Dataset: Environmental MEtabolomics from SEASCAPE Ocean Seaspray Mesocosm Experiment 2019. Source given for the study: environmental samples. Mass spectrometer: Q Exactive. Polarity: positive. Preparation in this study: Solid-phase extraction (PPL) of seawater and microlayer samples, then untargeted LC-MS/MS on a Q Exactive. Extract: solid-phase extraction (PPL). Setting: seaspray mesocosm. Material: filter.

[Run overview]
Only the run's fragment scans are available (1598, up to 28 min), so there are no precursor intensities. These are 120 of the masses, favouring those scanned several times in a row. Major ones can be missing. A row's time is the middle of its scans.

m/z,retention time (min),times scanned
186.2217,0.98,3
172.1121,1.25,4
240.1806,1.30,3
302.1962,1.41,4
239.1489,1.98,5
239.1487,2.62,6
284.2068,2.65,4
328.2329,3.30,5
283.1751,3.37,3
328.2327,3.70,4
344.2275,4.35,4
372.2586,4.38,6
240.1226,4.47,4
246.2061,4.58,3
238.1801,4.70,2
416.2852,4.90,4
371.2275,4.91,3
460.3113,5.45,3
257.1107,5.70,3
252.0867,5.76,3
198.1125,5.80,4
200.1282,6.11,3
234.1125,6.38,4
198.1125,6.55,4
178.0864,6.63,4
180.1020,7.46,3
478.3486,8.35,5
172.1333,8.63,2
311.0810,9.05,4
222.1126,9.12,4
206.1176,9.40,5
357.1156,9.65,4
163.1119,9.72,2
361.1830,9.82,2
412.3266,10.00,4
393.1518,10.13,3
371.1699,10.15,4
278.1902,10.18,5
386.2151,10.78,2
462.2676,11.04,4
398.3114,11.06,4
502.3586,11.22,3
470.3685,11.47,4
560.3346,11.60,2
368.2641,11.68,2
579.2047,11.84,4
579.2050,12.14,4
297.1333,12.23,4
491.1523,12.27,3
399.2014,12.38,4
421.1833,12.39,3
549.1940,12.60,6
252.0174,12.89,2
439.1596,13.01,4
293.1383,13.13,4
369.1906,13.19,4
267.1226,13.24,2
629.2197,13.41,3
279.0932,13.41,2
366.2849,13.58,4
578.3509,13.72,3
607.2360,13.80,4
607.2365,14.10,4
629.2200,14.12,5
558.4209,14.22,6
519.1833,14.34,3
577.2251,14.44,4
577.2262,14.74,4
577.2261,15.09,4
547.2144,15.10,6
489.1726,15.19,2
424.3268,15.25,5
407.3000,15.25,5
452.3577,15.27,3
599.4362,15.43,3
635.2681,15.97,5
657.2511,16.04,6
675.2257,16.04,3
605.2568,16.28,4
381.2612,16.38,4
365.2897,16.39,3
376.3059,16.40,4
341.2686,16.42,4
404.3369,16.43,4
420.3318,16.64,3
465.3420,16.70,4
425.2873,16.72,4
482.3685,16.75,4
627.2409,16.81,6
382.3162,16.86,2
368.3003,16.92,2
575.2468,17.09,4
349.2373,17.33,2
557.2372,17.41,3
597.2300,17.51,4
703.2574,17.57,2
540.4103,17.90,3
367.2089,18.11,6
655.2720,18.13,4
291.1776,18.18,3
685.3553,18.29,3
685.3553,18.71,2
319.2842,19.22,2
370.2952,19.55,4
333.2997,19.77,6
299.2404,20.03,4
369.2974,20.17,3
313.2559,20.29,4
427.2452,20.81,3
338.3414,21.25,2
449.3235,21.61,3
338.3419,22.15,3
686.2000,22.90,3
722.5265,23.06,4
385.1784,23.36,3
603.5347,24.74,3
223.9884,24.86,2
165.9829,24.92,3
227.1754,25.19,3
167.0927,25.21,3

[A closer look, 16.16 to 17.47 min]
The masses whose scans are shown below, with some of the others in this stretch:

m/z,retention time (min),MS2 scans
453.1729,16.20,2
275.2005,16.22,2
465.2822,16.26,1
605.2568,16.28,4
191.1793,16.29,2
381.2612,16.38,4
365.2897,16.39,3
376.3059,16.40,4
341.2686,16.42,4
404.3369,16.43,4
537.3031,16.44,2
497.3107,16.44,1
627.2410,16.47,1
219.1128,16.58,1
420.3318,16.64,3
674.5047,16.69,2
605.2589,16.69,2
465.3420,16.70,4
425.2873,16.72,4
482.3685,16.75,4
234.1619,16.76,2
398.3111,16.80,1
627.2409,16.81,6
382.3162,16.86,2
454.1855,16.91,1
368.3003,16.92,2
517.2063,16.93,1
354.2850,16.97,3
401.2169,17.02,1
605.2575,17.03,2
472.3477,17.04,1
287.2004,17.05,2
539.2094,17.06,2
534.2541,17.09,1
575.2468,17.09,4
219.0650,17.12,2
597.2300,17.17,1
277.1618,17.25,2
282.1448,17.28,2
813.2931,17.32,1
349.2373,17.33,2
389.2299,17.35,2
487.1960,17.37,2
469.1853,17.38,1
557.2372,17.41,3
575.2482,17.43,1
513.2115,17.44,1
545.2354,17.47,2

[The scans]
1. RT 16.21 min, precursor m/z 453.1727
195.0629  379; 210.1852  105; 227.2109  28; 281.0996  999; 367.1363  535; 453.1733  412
C20H30NaO10+; most likely C20H30O10 as [M+Na]+. No structure assigned.
Annotated peaks: 195.0629 = C8H12NaO4+; 281.0996 = C12H18NaO6+; 367.1363 = C16H24NaO8+ loss of C4H6O2; 453.1733 = C20H30NaO10+ (precursor)
Chance of each structure for C20H30O10 [M+Na]+: CC1CC(=O)OC(C)CC(=O)OC(C)CC(=O)OC(C)CC(=O)OC(C)CC(=O)O1 45%; COCOC1C=CC(=O)OC(C)CC(=O)OC(C)C(OCOC)C=CC(=O)OC1C 6%; CCC1OC(=O)C(CC)OC(=O)C(CC)OC(=O)C(CC)OC(=O)C(CC)OC1=O 4%; none of these 45%

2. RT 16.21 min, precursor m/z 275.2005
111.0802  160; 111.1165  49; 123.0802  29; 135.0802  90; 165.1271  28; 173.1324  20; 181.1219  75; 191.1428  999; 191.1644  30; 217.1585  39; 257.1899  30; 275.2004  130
Ion formula C18H27O2+; adduct and structure open.
Annotated peaks: 111.0802 = C7H11O+; 111.1165 = C8H15+; 135.0802 = C9H11O+; 181.1219 = C11H17O2+ loss of C7H10; 191.1428 = C13H19O+ loss of C5H8O; 275.2004 = C18H27O2+ (precursor)

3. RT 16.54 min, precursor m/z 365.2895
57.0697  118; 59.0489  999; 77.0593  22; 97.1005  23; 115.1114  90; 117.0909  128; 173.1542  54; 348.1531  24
C19H41O6+; most likely C19H40O6 as [M+H]+. No structure assigned.
Annotated peaks: 57.0697 = C4H9+; 59.0489 = C3H7O+; 115.1114 = C7H15O+; 117.0909 = C6H13O2+; 173.1542 = C10H21O2+
Chance of each structure for C19H40O6 [M+H]+: 5,8,11,14-tetramethyl-4,7,10,13,16-pentaoxaicosan-2-ol, CCCCOCC(C)OCC(C)OCC(C)OCC(C)OCC(C)O 8%; CCCCOC(C)COC(C)COC(C)COC(C)COC(C)CO 6%; none of these 86%

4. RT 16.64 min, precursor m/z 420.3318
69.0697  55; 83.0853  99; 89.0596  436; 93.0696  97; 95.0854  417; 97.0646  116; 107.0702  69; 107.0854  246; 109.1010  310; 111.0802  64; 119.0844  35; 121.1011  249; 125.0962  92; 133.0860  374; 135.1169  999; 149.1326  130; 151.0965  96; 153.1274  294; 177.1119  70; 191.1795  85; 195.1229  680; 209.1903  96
C22H46NO6+; most likely C22H42O6 as [M+NH4]+. No structure assigned.
Annotated peaks: 69.0697 = C5H9+; 83.0853 = C6H11+; 93.0696 = C7H9+; 95.0854 = C7H11+; 97.0646 = C6H9O+; 107.0702 = C4H11O3+; 107.0854 = C8H11+; 109.1010 = C8H13+; 111.0802 = C7H11O+; 121.1011 = C9H13+; 125.0962 = C8H13O+; 135.1169 = C10H15+; 149.1326 = C11H17+; 151.0965 = C6H15O4+; 153.1274 = C10H17O+; 191.1795 = C14H23+; 195.1229 = C8H19O5+; 209.1903 = C14H25O+

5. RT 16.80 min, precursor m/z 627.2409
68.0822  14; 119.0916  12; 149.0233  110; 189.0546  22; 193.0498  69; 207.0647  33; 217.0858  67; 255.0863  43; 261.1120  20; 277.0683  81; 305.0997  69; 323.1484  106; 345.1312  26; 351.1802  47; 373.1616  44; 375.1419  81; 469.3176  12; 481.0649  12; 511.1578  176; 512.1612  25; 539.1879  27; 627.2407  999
C31H40NaO12+; most likely C31H40O12 as [M+Na]+. No structure assigned.
Annotated peaks: 149.0233 = C8H5O3+; 189.0546 = C11H9O3+; 193.0498 = C10H9O4+; 207.0647 = C11H11O4+; 217.0858 = C13H13O3+; 255.0863 = C12H15O6+; 261.1120 = C15H17O4+; 277.0683 = C12H14NaO6+; 305.0997 = C14H18NaO6+; 323.1484 = C17H23O6+; 345.1312 = C17H22NaO6+; 351.1802 = C19H27O6+; 373.1616 = C19H26NaO6+; 375.1419 = C18H24NaO7+; 511.1578 = C25H28NaO10+; 539.1879 = C27H32NaO10+ loss of C4H8O2; 627.2407 = C31H40NaO12+ (precursor)

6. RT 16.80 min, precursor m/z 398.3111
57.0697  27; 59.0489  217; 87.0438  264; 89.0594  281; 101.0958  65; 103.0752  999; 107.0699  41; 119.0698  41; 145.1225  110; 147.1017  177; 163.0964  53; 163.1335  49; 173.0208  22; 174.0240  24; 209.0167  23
C19H44NO7+; most likely C19H40O7 as [M+NH4]+. No structure assigned.
Annotated peaks: 59.0489 = C3H7O+; 87.0438 = C4H7O2+; 89.0594 = C4H9O2+; 101.0958 = C6H13O+; 103.0752 = C5H11O2+; 107.0699 = C4H11O3+; 119.0698 = C5H11O3+; 145.1225 = C8H17O2+; 147.1017 = C7H15O3+; 163.0964 = C7H15O4+; 163.1335 = C8H19O3+

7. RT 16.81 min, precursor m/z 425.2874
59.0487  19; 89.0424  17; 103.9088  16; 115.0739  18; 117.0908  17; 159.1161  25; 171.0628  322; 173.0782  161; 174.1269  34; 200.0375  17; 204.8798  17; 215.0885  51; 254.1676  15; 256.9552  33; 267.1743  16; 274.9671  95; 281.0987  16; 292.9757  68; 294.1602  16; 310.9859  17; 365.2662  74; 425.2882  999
Elutes with scan 4, and together they fit one molecule, C22H42O6, as [M+NH4]+ there and [M+Na]+ here. The ion is then C22H42NaO6+.
Annotated peaks: 59.0487 = C3H7O+; 117.0908 = C6H13O2+; 159.1161 = C12H15+; 171.0628 = C6H12NaO4+; 173.0782 = C6H14NaO4+; 215.0885 = C8H16NaO5+; 365.2662 = C20H38NaO4+ loss of C2H4O2; 425.2882 = C22H42NaO6+ (precursor)
Chance of each structure for C22H42O6 [M+Na]+: Span 40, CCCCCCCCCCCCCCCC(=O)OCC(O)C1OCC(O)C1O 11%; none of these 89%

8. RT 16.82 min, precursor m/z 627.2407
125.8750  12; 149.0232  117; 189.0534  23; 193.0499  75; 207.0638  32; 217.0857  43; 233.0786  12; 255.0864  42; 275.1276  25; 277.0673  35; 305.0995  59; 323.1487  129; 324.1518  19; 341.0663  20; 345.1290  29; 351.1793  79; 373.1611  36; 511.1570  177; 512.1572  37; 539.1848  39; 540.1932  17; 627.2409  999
C31H40NaO12+; most likely C31H40O12 as [M+Na]+. No structure assigned.
Annotated peaks: 149.0232 = C8H5O3+; 189.0534 = C11H9O3+; 193.0499 = C10H9O4+; 217.0857 = C13H13O3+; 233.0786 = C11H14NaO4+; 255.0864 = C12H15O6+; 275.1276 = C16H19O4+; 277.0673 = C12H14NaO6+; 305.0995 = C14H18NaO6+; 323.1487 = C17H23O6+; 341.0663 = C18H13O7+; 351.1793 = C19H27O6+; 373.1611 = C19H26NaO6+; 511.1570 = C25H28NaO10+; 627.2409 = C31H40NaO12+ (precursor)

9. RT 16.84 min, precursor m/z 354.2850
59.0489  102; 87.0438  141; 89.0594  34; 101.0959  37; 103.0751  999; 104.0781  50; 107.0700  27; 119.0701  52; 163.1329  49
C17H40NO6+; most likely C17H36O6 as [M+NH4]+. No structure assigned. Likely class: Organooxygen compounds.
Annotated peaks: 59.0489 = C3H7O+; 87.0438 = C4H7O2+; 103.0751 = C5H11O2+; 119.0701 = C5H11O3+; 163.1329 = C8H19O3+
Chance of each structure for C17H36O6 [M+NH4]+: CCCCOCCOCCOCOCCOCCOCCCC 42%; none of these 58%

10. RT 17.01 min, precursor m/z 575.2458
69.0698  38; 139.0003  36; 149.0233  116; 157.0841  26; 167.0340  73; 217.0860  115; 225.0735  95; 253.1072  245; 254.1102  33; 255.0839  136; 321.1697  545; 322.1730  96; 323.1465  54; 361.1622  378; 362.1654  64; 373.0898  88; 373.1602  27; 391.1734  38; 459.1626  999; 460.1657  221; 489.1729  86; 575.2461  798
C28H40NaO11+; most likely C28H40O11 as [M+Na]+. No structure assigned.
Annotated peaks: 149.0233 = C8H5O3+; 167.0340 = C8H7O4+; 217.0860 = C13H13O3+; 225.0735 = C9H14NaO5+; 253.1072 = C13H17O5+; 255.0839 = C10H16NaO6+; 321.1697 = C18H25O5+; 323.1465 = C15H24NaO6+; 361.1622 = C18H26NaO6+; 373.0898 = C17H18NaO8+; 459.1626 = C22H28NaO9+; 489.1729 = C23H30NaO10+ loss of C5H10O; 575.2461 = C28H40NaO11+ (precursor)

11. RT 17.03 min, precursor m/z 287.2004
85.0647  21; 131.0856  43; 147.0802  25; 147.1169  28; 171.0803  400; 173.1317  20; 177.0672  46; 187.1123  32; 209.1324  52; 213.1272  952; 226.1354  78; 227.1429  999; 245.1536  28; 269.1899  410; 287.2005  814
Ion formula C19H27O2+; adduct and structure open. Likely class: Prenol lipids.
Annotated peaks: 131.0856 = C10H11+; 171.0803 = C12H11O+; 209.1324 = C16H17+; 213.1272 = C15H17O+ loss of C4H10O; 227.1429 = C16H19O+ loss of C3H8O; 269.1899 = C19H25O+ loss of H2O; 287.2005 = C19H27O2+ (precursor)

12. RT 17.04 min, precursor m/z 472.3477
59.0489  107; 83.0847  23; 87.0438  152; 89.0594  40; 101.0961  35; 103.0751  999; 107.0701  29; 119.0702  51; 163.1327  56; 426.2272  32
Small ions: 163.1327 C8H19O3+, 119.0702 C5H11O3+, 103.0751 C5H11O2+, 87.0438 C4H7O2+, 59.0489 C3H7O+. No formula scored well. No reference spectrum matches.

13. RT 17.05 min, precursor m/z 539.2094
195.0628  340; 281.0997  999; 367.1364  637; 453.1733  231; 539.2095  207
Ion formula C24H36NaO12+; adduct and structure open.
Annotated peaks: 195.0628 = C8H12NaO4+; 281.0997 = C12H18NaO6+; 367.1364 = C16H24NaO8+; 453.1733 = C20H30NaO10+ loss of C4H6O2; 539.2095 = C24H36NaO12+ (precursor)

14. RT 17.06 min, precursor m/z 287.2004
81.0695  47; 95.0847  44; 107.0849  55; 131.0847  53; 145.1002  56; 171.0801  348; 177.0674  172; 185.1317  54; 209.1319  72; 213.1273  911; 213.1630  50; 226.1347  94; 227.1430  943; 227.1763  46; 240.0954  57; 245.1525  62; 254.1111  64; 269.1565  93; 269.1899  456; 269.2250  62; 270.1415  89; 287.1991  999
Ion formula C19H27O2+; adduct and structure open. Likely class: Prenol lipids.
Annotated peaks: 81.0695 = C6H9+; 95.0847 = C7H11+; 107.0849 = C8H11+; 131.0847 = C10H11+; 145.1002 = C11H13+; 171.0801 = C12H11O+; 185.1317 = C14H17+; 209.1319 = C16H17+; 213.1273 = C15H17O+ loss of C4H10O; 213.1630 = C16H21+ loss of C3H6O2; 227.1430 = C16H19O+ loss of C3H8O; 245.1525 = C16H21O2+ loss of C3H6; 269.1899 = C19H25O+ loss of H2O; 287.1991 = C19H27O2+ (precursor)

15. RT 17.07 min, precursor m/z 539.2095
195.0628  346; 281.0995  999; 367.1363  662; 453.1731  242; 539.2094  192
Ion formula C24H36NaO12+; adduct and structure open.
Annotated peaks: 195.0628 = C8H12NaO4+; 281.0995 = C12H18NaO6+; 367.1363 = C16H24NaO8+; 453.1731 = C20H30NaO10+ loss of C4H6O2; 539.2094 = C24H36NaO12+ (precursor)

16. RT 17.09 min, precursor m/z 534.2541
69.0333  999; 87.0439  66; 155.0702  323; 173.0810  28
C24H40NO12+; most likely C24H36O12 as [M+NH4]+. No structure assigned.
Annotated peaks: 69.0333 = C4H5O+; 87.0439 = C4H7O2+; 155.0702 = C8H11O3+
Chance of each structure for C24H36O12 [M+NH4]+: CC1CC(=O)OC(C)CC(=O)OC(C)CC(=O)OC(C)CC(=O)OC(C)CC(=O)OC(C)CC(=O)O1 41%; none of these 59%

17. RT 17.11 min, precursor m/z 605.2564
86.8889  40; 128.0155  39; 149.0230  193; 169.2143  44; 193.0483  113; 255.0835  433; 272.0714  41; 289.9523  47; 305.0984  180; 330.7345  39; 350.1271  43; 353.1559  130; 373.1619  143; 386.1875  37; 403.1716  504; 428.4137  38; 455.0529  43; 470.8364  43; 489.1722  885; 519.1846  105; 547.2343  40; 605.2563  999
C29H42NaO12+; most likely C29H42O12 as [M+Na]+. No structure assigned.
Annotated peaks: 149.0230 = C8H5O3+; 255.0835 = C10H16NaO6+; 305.0984 = C14H18NaO6+; 353.1559 = C16H26NaO7+; 373.1619 = C19H26NaO6+; 403.1716 = C20H28NaO7+; 489.1722 = C23H30NaO10+; 605.2563 = C29H42NaO12+ (precursor)

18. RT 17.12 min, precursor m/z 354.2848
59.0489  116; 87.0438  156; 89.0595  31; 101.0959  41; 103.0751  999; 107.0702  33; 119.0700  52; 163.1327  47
C17H40NO6+; most likely C17H36O6 as [M+NH4]+. No structure assigned.
Annotated peaks: 59.0489 = C3H7O+; 87.0438 = C4H7O2+; 101.0959 = C6H13O+; 103.0751 = C5H11O2+; 119.0700 = C5H11O3+; 163.1327 = C8H19O3+
Chance of each structure for C17H36O6 [M+NH4]+: CCCCOCCOCCOCOCCOCCOCCCC 42%; none of these 58%

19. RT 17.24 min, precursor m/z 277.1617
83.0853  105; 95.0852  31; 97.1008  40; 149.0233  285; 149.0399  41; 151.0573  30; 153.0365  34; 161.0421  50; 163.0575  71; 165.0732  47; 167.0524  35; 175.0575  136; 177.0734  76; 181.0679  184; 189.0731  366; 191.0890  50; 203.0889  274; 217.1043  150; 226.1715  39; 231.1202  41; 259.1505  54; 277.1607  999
Ion formula C17H25OS+; adduct and structure open.
Annotated peaks: 83.0853 = C6H11+; 95.0852 = C7H11+; 97.1008 = C7H13+; 151.0573 = C9H11S+; 153.0365 = C8H9OS+; 161.0421 = C10H9S+; 163.0575 = C10H11S+; 165.0732 = C10H13S+; 167.0524 = C9H11OS+; 175.0575 = C11H11S+; 177.0734 = C11H13S+; 181.0679 = C10H13OS+ loss of C7H12; 189.0731 = C12H13S+ loss of C5H12O; 191.0890 = C12H15S+ loss of C5H10O; 203.0889 = C13H15S+ loss of C4H10O; 217.1043 = C14H17S+ loss of C3H8O; 226.1715 = C17H22+•; 231.1202 = C15H19S+ loss of C2H6O; 259.1505 = C17H23S+ loss of H2O; 277.1607 = C17H25OS+ (precursor)

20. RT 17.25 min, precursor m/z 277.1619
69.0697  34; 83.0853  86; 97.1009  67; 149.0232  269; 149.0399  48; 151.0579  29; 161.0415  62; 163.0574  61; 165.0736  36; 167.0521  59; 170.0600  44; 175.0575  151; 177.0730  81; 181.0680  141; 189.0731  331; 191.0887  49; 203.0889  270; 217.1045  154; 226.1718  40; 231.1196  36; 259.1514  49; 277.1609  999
Ion formula C17H25OS+; adduct and structure open.
Annotated peaks: 69.0697 = C5H9+; 83.0853 = C6H11+; 97.1009 = C7H13+; 151.0579 = C9H11S+; 161.0415 = C10H9S+; 163.0574 = C10H11S+; 165.0736 = C10H13S+; 167.0521 = C9H11OS+; 175.0575 = C11H11S+; 177.0730 = C11H13S+; 181.0680 = C10H13OS+ loss of C7H12; 189.0731 = C12H13S+ loss of C5H12O; 191.0887 = C12H15S+ loss of C5H10O; 203.0889 = C13H15S+ loss of C4H10O; 217.1045 = C14H17S+ loss of C3H8O; 226.1718 = C17H22+•; 231.1196 = C15H19S+ loss of C2H6O; 259.1514 = C17H23S+ loss of H2O; 277.1609 = C17H25OS+ (precursor)

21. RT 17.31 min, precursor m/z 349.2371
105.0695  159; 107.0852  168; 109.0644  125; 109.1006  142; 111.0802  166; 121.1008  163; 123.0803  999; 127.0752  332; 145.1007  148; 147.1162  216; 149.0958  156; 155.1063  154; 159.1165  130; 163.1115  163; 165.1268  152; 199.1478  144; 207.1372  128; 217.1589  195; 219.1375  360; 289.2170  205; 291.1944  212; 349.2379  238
Ion formula C21H33O4+; adduct and structure open.
Annotated peaks: 105.0695 = C8H9+; 107.0852 = C8H11+; 109.0644 = C7H9O+; 109.1006 = C8H13+; 111.0802 = C7H11O+; 121.1008 = C9H13+; 123.0803 = C8H11O+; 127.0752 = C7H11O2+; 145.1007 = C11H13+; 147.1162 = C11H15+; 149.0958 = C10H13O+; 155.1063 = C9H15O2+; 159.1165 = C12H15+; 163.1115 = C11H15O+; 165.1268 = C11H17O+; 199.1478 = C15H19+; 207.1372 = C13H19O2+; 217.1589 = C15H21O+; 219.1375 = C14H19O2+; 291.1944 = C18H27O3+ loss of C3H6O; 349.2379 = C21H33O4+ (precursor)

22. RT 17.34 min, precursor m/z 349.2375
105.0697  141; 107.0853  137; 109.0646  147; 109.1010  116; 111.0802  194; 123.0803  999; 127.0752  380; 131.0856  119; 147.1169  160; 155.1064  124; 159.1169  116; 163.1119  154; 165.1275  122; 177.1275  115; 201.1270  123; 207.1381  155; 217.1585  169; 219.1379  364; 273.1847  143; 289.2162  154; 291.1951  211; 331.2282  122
Ion formula C21H33O4+; adduct and structure open.
Annotated peaks: 105.0697 = C8H9+; 107.0853 = C8H11+; 109.0646 = C7H9O+; 109.1010 = C8H13+; 111.0802 = C7H11O+; 123.0803 = C8H11O+; 127.0752 = C7H11O2+; 131.0856 = C10H11+; 147.1169 = C11H15+; 155.1064 = C9H15O2+; 159.1169 = C12H15+; 163.1119 = C11H15O+; 165.1275 = C11H17O+; 177.1275 = C12H17O+; 201.1270 = C14H17O+; 207.1381 = C13H19O2+; 217.1585 = C15H21O+; 219.1379 = C14H19O2+; 273.1847 = C18H25O2+ loss of C3H8O2; 289.2162 = C19H29O2+ loss of C2H4O2; 291.1951 = C18H27O3+ loss of C3H6O

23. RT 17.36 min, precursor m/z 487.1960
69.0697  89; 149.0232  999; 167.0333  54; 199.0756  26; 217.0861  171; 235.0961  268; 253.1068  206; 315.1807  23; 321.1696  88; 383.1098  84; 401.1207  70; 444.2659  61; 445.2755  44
Ion formula C26H31O9+; adduct and structure open.
Annotated peaks: 69.0697 = C5H9+; 149.0232 = C8H5O3+; 167.0333 = C8H7O4+; 217.0861 = C13H13O3+; 235.0961 = C13H15O4+; 253.1068 = C13H17O5+; 321.1696 = C18H25O5+

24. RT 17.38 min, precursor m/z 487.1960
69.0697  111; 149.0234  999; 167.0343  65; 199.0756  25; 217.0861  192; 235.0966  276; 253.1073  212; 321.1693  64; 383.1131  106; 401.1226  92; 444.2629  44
Ion formula C26H31O9+; adduct and structure open.
Annotated peaks: 69.0697 = C5H9+; 149.0234 = C8H5O3+; 167.0343 = C8H7O4+; 217.0861 = C13H13O3+; 235.0966 = C13H15O4+; 253.1073 = C13H17O5+; 321.1693 = C18H25O5+; 383.1131 = C21H19O7+; 401.1226 = C21H21O8+ loss of C5H10O

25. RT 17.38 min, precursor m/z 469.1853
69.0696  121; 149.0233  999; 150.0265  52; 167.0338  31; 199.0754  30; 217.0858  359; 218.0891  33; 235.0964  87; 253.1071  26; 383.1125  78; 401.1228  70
Ion formula probably C26H29O8+.
Annotated peaks: 69.0696 = C5H9+; 149.0233 = C8H5O3+; 217.0858 = C13H13O3+; 235.0964 = C13H15O4+; 383.1125 = C21H19O7+ loss of C5H10O; 401.1228 = C21H21O8+ loss of C5H8

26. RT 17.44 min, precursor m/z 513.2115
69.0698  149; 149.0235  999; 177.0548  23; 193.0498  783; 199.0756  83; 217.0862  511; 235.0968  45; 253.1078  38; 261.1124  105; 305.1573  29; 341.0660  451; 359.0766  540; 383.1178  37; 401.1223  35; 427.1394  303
Ion formula probably C28H33O9+.
Annotated peaks: 69.0698 = C5H9+; 149.0235 = C8H5O3+; 193.0498 = C10H9O4+; 199.0756 = C13H11O2+; 217.0862 = C13H13O3+; 235.0968 = C13H15O4+; 261.1124 = C15H17O4+; 341.0660 = C18H13O7+; 359.0766 = C18H15O8+; 427.1394 = C23H23O8+ loss of C5H10O

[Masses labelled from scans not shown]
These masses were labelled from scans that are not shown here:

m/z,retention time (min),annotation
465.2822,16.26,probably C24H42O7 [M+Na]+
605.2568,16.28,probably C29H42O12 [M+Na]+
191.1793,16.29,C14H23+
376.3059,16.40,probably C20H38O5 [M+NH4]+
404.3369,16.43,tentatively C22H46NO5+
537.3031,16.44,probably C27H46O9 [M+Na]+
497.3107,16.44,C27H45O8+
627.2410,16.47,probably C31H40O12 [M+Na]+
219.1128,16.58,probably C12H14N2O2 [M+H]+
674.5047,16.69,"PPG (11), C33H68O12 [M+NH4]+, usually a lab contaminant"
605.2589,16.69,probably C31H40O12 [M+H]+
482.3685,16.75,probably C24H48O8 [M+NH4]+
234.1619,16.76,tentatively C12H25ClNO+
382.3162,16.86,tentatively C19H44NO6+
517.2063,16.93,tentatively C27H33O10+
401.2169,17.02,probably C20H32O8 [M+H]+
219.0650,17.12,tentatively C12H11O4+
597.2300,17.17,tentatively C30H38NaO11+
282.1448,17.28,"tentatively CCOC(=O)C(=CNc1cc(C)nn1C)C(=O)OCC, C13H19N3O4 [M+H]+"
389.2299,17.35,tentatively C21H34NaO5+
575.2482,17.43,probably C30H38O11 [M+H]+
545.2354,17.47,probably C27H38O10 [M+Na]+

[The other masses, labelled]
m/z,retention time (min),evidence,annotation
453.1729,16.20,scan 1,probably C20H30O10 [M+Na]+
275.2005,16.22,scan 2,C18H27O2+
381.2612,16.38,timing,probably [M+Na]+ of the molecule that gives 376.3059 (C20H38O5)
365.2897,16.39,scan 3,probably C19H40O6 [M+H]+
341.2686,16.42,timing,probably [M+H-H2O]+ of the molecule that gives 376.3059 (C20H38O5)
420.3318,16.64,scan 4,probably C22H42O6 [M+NH4]+
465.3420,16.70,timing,probably [M+H]+ of the molecule that gives 482.3685 (C24H48O8)
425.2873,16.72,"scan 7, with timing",probably [M+Na]+ of the molecule that gives 420.3318 (C22H42O6)
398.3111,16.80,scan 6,probably C19H40O7 [M+NH4]+
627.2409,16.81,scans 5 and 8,probably C31H40O12 [M+Na]+
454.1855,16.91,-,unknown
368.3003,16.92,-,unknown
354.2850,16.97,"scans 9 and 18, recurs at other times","probably C17H36O6 [M+NH4]+ (perhaps background, or a peak's tail)"
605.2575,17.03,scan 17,probably C29H42O12 [M+Na]+
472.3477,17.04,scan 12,unknown
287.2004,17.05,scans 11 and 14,C19H27O2+
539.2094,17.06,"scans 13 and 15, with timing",probably [M+Na]+ of the molecule that gives 534.2541 (C24H36O12)
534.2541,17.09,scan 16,probably C24H36O12 [M+NH4]+
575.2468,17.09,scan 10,probably C28H40O11 [M+Na]+
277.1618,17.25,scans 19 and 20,C17H25OS+
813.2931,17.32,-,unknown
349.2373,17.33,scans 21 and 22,C21H33O4+
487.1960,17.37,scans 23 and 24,C26H31O9+
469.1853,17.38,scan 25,tentatively C26H29O8+
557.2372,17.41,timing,probably [M+H-H2O]+ of the molecule that gives 575.2482 (C30H38O11)
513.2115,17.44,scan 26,tentatively C28H33O9+

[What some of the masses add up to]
- At 16.40 min, 3 masses probably come from one molecule, C20H38O5: 376.3059 [M+NH4]+, 381.2612 [M+Na]+ and 341.2686 [M+H-H2O]+.
- At 16.64 min, 2 masses probably come from one molecule, C22H42O6: 420.3318 [M+NH4]+ and 425.2873 [M+Na]+.
- At 16.75 min, 2 masses probably come from one molecule, C24H48O8: 482.3685 [M+NH4]+ and 465.3420 [M+H]+.
- At 17.09 min, 2 masses probably come from one molecule, C24H36O12: 534.2541 [M+NH4]+ and 539.2094 [M+Na]+.
- At 17.43 min, 2 masses probably come from one molecule, C30H38O11: 575.2482 [M+H]+ and 557.2372 [M+H-H2O]+.